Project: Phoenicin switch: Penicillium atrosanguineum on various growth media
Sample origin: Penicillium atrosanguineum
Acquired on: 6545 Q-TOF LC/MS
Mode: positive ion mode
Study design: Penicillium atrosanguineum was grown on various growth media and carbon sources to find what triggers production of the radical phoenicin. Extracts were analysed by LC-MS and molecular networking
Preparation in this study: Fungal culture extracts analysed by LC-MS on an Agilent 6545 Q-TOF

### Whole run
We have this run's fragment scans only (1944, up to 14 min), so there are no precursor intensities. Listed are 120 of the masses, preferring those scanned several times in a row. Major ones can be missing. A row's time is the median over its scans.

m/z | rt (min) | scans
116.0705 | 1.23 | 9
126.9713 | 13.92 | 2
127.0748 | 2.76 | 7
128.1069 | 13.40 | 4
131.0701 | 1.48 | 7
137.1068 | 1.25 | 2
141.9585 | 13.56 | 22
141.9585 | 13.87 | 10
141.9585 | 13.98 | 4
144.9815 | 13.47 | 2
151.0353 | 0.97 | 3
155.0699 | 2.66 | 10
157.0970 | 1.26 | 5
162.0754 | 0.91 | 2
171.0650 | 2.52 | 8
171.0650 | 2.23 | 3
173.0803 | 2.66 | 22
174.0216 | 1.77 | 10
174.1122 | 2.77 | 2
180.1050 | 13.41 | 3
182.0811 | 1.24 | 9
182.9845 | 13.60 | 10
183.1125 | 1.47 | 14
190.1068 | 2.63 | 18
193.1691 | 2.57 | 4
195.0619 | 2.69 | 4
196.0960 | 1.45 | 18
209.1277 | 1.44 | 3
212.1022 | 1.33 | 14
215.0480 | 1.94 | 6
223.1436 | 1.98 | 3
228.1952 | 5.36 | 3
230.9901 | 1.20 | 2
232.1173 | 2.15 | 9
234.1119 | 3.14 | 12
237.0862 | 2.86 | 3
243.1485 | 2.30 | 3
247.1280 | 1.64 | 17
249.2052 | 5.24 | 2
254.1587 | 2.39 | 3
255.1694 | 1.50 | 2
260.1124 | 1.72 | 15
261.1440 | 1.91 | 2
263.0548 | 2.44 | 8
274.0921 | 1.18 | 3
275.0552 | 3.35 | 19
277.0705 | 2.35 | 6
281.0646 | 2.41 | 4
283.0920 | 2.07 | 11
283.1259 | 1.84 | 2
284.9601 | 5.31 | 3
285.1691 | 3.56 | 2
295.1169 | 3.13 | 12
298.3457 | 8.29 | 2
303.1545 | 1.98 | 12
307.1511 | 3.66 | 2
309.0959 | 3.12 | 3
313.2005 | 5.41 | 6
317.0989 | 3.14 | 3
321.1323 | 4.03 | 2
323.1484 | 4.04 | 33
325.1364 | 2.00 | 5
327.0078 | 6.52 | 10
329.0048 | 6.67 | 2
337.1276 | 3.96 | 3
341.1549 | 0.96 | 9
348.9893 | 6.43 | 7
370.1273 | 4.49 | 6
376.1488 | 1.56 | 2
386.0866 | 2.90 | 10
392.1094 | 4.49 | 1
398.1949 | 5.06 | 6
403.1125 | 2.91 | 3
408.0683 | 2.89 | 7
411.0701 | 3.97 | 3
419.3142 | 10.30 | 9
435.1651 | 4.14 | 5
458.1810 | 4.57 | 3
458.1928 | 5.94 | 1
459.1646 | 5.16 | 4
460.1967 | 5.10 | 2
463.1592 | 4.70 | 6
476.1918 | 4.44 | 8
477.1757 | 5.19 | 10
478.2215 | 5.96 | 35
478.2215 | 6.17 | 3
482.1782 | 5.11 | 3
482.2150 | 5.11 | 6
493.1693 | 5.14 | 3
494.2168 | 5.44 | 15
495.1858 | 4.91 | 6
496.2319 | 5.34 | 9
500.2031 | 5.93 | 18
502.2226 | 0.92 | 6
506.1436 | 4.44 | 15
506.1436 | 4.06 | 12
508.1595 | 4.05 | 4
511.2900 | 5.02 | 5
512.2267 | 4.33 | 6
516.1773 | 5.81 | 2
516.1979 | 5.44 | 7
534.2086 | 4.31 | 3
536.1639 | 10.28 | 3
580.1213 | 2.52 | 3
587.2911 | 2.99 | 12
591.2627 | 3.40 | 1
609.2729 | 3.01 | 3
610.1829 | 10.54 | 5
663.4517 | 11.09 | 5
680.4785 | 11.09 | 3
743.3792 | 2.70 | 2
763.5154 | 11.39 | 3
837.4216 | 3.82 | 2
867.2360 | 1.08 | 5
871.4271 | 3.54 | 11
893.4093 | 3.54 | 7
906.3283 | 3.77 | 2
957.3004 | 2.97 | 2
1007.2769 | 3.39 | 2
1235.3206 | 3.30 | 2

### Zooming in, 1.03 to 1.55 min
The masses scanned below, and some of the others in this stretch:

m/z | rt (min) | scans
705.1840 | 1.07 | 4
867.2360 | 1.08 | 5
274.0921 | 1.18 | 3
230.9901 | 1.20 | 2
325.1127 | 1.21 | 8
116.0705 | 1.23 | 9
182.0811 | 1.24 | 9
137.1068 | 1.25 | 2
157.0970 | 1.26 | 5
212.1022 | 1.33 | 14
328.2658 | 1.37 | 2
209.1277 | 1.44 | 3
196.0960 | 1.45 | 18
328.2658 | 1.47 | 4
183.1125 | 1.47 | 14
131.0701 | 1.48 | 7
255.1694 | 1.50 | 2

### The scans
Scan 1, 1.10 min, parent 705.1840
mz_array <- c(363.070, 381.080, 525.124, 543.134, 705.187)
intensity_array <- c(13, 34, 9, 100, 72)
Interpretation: Precursor loses C12H20O10 to 381.080. Formula candidates: C33H37O15S+, score 0.14. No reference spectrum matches.

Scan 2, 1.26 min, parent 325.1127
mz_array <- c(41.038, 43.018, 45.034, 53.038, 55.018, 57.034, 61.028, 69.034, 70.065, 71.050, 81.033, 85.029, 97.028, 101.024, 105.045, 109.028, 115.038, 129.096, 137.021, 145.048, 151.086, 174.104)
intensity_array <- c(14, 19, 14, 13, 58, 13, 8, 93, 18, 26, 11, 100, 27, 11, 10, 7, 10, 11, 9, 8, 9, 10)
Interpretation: Low-mass fragments fit 151.086 C8H11N2O+, 109.028 C6H5O2+, 105.045 C6H5N2+, 97.028 C5H5O2+, 85.029 C4H5O2+, 81.033 C5H5O+, 70.065 C4H8N+, 61.028 C2H5O2+, 55.018 C3H3O+, 53.038 C4H5+, 45.034 C2H5O+, 43.018 C2H3O+. Formula: undetermined. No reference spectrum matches.

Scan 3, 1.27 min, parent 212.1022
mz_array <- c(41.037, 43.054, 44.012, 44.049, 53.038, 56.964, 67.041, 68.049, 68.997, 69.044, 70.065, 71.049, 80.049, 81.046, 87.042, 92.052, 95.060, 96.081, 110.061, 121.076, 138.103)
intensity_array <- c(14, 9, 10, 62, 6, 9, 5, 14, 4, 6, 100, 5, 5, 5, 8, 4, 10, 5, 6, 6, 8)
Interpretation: Best ion formula, uncertain: C9H14N3O3+.
Assigned peaks:
43.054: C3H7+
44.012: CH2NO+
44.049: C2H6N+
53.038: C4H5+
68.049: C4H6N+
68.997: C3HO2+
69.044: C3H5N2+
70.065: C4H8N+
71.049: C4H7O+
80.049: C5H6N+
95.060: C5H7N2+
96.081: C6H10N+
110.061: C6H8NO+
121.076: C7H9N2+
138.103: C7H12N3+

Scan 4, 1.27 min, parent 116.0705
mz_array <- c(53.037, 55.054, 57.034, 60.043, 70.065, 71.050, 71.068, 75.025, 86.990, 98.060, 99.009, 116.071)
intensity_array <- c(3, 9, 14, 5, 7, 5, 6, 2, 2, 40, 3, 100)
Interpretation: Ion C5H10NO2+, likely [M+H]+ of C5H9NO2; structure open. This scan alone may not settle the call.
Assigned peaks:
53.037: C4H5+
55.054: C4H7+
57.034: C3H5O+
70.065: C4H8N+
71.050: C4H7O+
98.060: C5H8NO+
116.071: C5H10NO2+ (precursor)

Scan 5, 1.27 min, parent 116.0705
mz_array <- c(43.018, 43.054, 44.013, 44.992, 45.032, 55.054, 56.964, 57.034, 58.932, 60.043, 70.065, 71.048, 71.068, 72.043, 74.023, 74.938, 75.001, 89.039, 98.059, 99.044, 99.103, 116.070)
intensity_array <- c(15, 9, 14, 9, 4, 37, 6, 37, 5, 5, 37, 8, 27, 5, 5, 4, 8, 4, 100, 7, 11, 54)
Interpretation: Ion C5H10NO2+, likely [M+H]+ of C5H9NO2; structure open.
Assigned peaks:
43.018: C2H3O+
43.054: C3H7+
44.013: CH2NO+
55.054: C4H7+
57.034: C3H5O+
70.065: C4H8N+
71.048: C4H7O+
74.023: C2H4NO2+
98.059: C5H8NO+
99.044: C5H7O2+
116.070: C5H10NO2+ (precursor)

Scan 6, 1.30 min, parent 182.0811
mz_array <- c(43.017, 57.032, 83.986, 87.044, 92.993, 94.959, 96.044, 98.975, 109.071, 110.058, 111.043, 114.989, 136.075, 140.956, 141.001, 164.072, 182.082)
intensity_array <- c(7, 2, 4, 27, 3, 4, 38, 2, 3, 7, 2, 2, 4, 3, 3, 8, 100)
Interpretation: Ion C9H12NO3+, likely [M+H]+ of C9H11NO3; structure open. This scan alone may not settle the call.
Assigned peaks:
43.017: C2H3O+
87.044: C4H7O2+
96.044: C5H6NO+
111.043: C6H7O2+
136.075: C8H10NO+
182.082: C9H12NO3+ (precursor)

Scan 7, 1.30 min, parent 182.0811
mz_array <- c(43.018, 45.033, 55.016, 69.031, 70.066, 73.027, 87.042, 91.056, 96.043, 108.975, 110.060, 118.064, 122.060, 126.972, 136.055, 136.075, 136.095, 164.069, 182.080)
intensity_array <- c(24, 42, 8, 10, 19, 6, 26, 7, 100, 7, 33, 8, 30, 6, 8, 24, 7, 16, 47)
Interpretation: Ion C9H12NO3+, likely [M+H]+ of C9H11NO3; structure open.
Assigned peaks:
43.018: C2H3O+
45.033: C2H5O+
70.066: C4H8N+
96.043: C5H6NO+
110.060: C6H8NO+
122.060: C7H8NO+
136.075: C8H10NO+
164.069: C9H10NO2+
182.080: C9H12NO3+ (precursor)

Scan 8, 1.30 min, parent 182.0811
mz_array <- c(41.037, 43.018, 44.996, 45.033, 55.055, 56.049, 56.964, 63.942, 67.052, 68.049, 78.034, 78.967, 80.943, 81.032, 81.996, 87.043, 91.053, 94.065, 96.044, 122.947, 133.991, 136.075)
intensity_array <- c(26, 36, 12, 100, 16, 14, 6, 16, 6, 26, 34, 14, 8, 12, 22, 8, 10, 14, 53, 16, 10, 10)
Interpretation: Best ion formula, uncertain: C9H12NO3+.
Assigned peaks:
43.018: C2H3O+
44.996: CHO2+
45.033: C2H5O+
55.055: C4H7+
56.049: C3H6N+
68.049: C4H6N+
78.034: C5H4N+
81.032: C5H5O+
94.065: C6H8N+
96.044: C5H6NO+
136.075: C8H10NO+
Candidates for C9H12NO3 [M]+, with the chance of each:
18% O=C(O)CCC[n+]1cccc(O)c1 (in silico)
82% something else

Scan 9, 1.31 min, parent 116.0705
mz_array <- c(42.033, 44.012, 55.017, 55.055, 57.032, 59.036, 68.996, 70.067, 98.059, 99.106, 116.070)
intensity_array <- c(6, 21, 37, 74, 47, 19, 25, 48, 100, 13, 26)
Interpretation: Ion C5H10NO2+, likely [M+H]+ of C5H9NO2; structure open.
Assigned peaks:
42.033: C2H4N+
44.012: CH2NO+
55.017: C3H3O+
55.055: C4H7+
98.059: C5H8NO+
116.070: C5H10NO2+ (precursor)

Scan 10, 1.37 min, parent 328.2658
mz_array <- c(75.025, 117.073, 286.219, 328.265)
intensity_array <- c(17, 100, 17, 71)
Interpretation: Precursor loses C3H6 to 286.219. Formula candidates: C19H38NOS+, score 0.28. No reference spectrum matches.

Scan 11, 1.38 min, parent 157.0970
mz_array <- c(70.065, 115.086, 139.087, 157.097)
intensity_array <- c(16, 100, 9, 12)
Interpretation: Ion C7H13N2O2+, likely [M+H]+ of C7H12N2O2; structure open.
Assigned peaks:
70.065: C4H8N+
115.086: C5H11N2O+
139.087: C7H11N2O+
157.097: C7H13N2O2+ (precursor)
Candidates for C7H12N2O2 [M+H]+, with the chance of each:
33% CC(=O)NC1CCCNC1=O
67% something else

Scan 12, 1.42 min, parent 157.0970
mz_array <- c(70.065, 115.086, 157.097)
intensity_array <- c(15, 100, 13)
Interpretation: Ion C7H13N2O2+, likely [M+H]+ of C7H12N2O2; structure open.
Assigned peaks:
70.065: C4H8N+
115.086: C5H11N2O+
157.097: C7H13N2O2+ (precursor)
Candidates for C7H12N2O2 [M+H]+, with the chance of each:
33% CC(=O)NC1CCCNC1=O
67% something else

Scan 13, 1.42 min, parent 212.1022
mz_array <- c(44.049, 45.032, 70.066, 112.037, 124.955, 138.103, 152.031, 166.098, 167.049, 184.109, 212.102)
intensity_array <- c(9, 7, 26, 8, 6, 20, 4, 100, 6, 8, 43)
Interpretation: Ion C9H14N3O3+, likely [M+H]+ of C9H13N3O3; structure open. This scan alone may not settle the call.
Assigned peaks:
44.049: C2H6N+
70.066: C4H8N+
138.103: C7H12N3+
166.098: C8H12N3O+
212.102: C9H14N3O3+ (precursor)

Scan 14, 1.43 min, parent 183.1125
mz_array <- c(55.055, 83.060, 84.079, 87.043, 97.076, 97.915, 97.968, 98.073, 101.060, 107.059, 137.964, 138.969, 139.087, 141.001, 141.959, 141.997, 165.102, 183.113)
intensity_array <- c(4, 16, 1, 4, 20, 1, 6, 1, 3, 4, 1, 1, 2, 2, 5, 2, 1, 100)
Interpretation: Best ion formula, uncertain: C9H15N2O2+.
Assigned peaks:
55.055: C4H7+
83.060: C4H7N2+
87.043: C4H7O2+
97.076: C5H9N2+
101.060: C5H9O2+
107.059: C6H7N2+
139.087: C7H11N2O+
165.102: C9H13N2O+
183.113: C9H15N2O2+ (precursor)
Candidates for C9H14N2O2 [M+H]+, with the chance of each:
13% 4-(4,5-dimethylimidazol-1-yl)butanoic acid, Cc1ncn(CCCC(=O)O)c1C
87% something else

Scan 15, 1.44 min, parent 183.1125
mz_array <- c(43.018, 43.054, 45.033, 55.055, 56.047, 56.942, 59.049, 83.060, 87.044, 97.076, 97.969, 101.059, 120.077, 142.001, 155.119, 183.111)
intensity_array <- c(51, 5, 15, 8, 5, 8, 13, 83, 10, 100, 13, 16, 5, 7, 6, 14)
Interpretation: Best ion formula, uncertain: C9H15N2O2+.
Assigned peaks:
43.018: C2H3O+
43.054: C3H7+
45.033: C2H5O+
55.055: C4H7+
59.049: C3H7O+
83.060: C4H7N2+
87.044: C4H7O2+
97.076: C5H9N2+
101.059: C5H9O2+
183.111: C9H15N2O2+ (precursor)

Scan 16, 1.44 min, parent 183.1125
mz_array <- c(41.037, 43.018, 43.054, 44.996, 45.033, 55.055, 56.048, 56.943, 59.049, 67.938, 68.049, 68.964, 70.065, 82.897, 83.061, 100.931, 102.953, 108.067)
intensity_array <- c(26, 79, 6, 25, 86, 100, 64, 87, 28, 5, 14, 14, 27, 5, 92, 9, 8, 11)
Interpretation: Best ion formula, uncertain: C9H15N2O2+. This scan alone may not settle the call.
Assigned peaks:
43.018: C2H3O+
43.054: C3H7+
44.996: CHO2+
45.033: C2H5O+
55.055: C4H7+
59.049: C3H7O+
68.049: C4H6N+
70.065: C4H8N+
83.061: C4H7N2+

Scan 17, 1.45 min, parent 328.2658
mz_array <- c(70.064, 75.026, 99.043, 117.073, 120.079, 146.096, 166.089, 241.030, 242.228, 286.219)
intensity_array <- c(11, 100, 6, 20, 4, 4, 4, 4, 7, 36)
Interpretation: Precursor loses C3H6 to 286.219. Formula candidates: C19H38NOS+, score 0.16. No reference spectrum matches.

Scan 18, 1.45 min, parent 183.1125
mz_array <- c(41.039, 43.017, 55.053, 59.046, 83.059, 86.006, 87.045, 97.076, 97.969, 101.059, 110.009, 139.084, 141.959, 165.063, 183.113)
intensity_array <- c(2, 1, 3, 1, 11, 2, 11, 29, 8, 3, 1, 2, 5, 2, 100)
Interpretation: Ion formula C9H15N2O2+; adduct and structure open. This scan alone may not settle the call.
Assigned peaks:
41.039: C3H5+
83.059: C4H7N2+
87.045: C4H7O2+
97.076: C5H9N2+
101.059: C5H9O2+
183.113: C9H15N2O2+ (precursor)

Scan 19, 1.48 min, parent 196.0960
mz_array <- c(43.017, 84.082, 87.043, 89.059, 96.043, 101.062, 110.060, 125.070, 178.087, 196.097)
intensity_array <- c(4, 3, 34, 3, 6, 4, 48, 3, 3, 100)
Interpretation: Ion formula C10H14NO3+; adduct and structure open. This scan alone may not settle the call.
Assigned peaks:
43.017: C2H3O+
87.043: C4H7O2+
89.059: C4H9O2+
96.043: C5H6NO+
110.060: C6H8NO+
196.097: C10H14NO3+ (precursor)

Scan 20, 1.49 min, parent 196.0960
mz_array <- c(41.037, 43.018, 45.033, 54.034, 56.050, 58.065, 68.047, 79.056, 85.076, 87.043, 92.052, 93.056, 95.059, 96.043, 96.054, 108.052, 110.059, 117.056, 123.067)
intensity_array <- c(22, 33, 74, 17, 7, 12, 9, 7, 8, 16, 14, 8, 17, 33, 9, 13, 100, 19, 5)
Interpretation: Ion C10H14NO3+, likely [M+H]+ of C10H13NO3; structure open.
Assigned peaks:
43.018: C2H3O+
45.033: C2H5O+
54.034: C3H4N+
56.050: C3H6N+
58.065: C3H8N+
87.043: C4H7O2+
96.043: C5H6NO+
110.059: C6H8NO+

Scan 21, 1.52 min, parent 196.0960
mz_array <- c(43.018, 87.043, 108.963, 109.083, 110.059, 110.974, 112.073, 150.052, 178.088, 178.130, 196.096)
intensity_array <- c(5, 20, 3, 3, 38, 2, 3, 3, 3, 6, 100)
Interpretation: Ion formula C10H14NO3+; adduct and structure open. This scan alone may not settle the call.
Assigned peaks:
43.018: C2H3O+
87.043: C4H7O2+
110.059: C6H8NO+
196.096: C10H14NO3+ (precursor)

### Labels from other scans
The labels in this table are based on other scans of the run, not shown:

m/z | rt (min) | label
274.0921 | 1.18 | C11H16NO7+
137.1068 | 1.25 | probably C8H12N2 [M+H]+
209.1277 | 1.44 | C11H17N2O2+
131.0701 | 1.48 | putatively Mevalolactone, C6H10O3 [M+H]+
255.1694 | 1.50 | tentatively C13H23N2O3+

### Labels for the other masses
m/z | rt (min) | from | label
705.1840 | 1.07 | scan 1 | unassigned
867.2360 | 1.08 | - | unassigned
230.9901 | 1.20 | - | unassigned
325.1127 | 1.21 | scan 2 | unassigned
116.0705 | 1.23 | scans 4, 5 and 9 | probably C5H9NO2 [M+H]+
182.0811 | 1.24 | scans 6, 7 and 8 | probably C9H11NO3 [M+H]+
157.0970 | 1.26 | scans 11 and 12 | probably C7H12N2O2 [M+H]+
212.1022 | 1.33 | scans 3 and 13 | probably C9H13N3O3 [M+H]+
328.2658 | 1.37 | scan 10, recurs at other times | unassigned (perhaps background, or a peak's tail)
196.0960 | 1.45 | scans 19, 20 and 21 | probably C10H13NO3 [M+H]+
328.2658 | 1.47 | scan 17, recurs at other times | unassigned (perhaps background, or a peak's tail)
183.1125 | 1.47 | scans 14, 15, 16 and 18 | tentatively C9H15N2O2+